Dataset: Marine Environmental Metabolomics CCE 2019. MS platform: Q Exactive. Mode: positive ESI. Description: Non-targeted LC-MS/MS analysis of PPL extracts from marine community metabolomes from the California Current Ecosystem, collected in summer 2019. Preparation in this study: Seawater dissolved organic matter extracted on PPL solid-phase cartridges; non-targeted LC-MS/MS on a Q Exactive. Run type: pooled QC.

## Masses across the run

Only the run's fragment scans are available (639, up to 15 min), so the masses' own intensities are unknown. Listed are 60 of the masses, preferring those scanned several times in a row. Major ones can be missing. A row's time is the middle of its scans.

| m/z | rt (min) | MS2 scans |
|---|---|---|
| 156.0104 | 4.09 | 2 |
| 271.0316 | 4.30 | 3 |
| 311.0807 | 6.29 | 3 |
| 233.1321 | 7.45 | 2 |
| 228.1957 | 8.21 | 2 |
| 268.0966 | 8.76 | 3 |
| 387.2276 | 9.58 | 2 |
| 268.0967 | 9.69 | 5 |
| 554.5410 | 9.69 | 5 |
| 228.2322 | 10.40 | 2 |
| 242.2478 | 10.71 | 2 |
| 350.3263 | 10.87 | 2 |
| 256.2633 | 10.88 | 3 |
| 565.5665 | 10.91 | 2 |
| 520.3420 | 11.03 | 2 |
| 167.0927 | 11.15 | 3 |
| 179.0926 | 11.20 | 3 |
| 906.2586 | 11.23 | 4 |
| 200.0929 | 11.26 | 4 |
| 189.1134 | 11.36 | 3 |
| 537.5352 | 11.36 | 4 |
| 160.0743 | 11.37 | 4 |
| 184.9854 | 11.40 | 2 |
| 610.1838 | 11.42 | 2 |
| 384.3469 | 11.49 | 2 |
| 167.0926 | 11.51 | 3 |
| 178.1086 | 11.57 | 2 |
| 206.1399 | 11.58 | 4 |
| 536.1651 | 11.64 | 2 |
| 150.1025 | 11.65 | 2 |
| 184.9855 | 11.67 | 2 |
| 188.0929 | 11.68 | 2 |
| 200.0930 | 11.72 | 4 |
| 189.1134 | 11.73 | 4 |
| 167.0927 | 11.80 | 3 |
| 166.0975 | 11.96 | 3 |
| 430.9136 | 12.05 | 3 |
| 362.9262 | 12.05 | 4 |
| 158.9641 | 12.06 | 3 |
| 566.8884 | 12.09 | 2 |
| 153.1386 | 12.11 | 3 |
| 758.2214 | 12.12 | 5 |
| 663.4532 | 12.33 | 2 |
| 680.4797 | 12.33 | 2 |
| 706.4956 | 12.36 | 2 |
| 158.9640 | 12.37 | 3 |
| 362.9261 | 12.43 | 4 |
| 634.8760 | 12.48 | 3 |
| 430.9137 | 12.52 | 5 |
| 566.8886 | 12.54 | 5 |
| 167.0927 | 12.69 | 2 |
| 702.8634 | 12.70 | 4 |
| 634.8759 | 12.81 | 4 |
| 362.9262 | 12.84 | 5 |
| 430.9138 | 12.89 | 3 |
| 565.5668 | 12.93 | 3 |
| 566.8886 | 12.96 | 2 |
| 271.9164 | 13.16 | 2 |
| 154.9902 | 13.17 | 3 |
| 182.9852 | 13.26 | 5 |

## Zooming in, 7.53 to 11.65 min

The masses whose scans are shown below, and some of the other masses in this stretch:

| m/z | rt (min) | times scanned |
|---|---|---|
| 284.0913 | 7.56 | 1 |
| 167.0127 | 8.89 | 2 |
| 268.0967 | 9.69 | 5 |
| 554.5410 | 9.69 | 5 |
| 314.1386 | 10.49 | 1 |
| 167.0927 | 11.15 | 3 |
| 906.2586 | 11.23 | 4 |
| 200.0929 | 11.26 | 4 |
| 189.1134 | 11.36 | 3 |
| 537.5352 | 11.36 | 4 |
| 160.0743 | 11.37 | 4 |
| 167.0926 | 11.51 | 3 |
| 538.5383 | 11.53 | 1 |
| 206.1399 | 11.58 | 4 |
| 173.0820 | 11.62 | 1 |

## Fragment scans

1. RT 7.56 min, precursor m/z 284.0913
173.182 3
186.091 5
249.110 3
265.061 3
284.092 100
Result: Ion formula probably C16H14NO4+.

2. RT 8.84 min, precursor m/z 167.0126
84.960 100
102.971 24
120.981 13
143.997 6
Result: Reads as inorganic or metal-containing ion.

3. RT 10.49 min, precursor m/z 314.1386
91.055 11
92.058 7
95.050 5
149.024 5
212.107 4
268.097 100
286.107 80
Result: Likely Coumarin 314, CCOC(=O)c1cc2cc3c4c(c2oc1=O)CCCN4CCC3 (C18H19NO4, [M+H]+).
Structure candidates for C18H19NO4 [M+H]+, most likely first: Coumarin 314, CCOC(=O)c1cc2cc3c4c(c2oc1=O)CCCN4CCC3, p=0.87; something else, p=0.13
Fragment ions: 286.107: C16H16NO4+ (loss of C2H4); 268.097: C16H14NO3+ (loss of C2H6O); 212.107: C14H14NO+; 149.024: C8H5O3+; 95.050: C6H7O+; 91.055: C7H7+ benzyl/tropylium

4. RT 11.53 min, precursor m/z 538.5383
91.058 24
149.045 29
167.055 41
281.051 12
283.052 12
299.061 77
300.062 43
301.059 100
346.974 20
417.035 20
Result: By mass alone: 149.045 C5H9O5+. Formula: undetermined. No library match.

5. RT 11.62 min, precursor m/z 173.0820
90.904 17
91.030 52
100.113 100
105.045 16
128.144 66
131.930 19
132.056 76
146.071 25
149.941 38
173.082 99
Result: The ion is C9H9N4+. This scan alone may not settle the call.

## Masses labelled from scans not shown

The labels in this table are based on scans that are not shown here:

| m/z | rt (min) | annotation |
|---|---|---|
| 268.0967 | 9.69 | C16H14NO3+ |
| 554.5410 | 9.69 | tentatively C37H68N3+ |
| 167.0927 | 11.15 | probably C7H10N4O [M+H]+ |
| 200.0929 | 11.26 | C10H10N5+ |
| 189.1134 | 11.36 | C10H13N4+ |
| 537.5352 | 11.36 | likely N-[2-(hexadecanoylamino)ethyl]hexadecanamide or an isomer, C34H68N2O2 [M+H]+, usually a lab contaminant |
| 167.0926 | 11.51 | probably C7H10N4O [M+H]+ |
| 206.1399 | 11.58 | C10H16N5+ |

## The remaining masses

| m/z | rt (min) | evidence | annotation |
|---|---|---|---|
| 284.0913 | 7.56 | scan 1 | tentatively C16H14NO4+ |
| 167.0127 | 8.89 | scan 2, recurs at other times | probably an inorganic or metal-containing ion (perhaps background, or a peak's tail) |
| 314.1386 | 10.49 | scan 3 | likely Coumarin 314, C18H19NO4 [M+H]+, usually a lab contaminant |
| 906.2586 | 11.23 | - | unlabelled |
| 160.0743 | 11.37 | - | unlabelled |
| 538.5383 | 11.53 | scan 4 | unlabelled |
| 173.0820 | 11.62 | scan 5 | probably C9H9N4+ |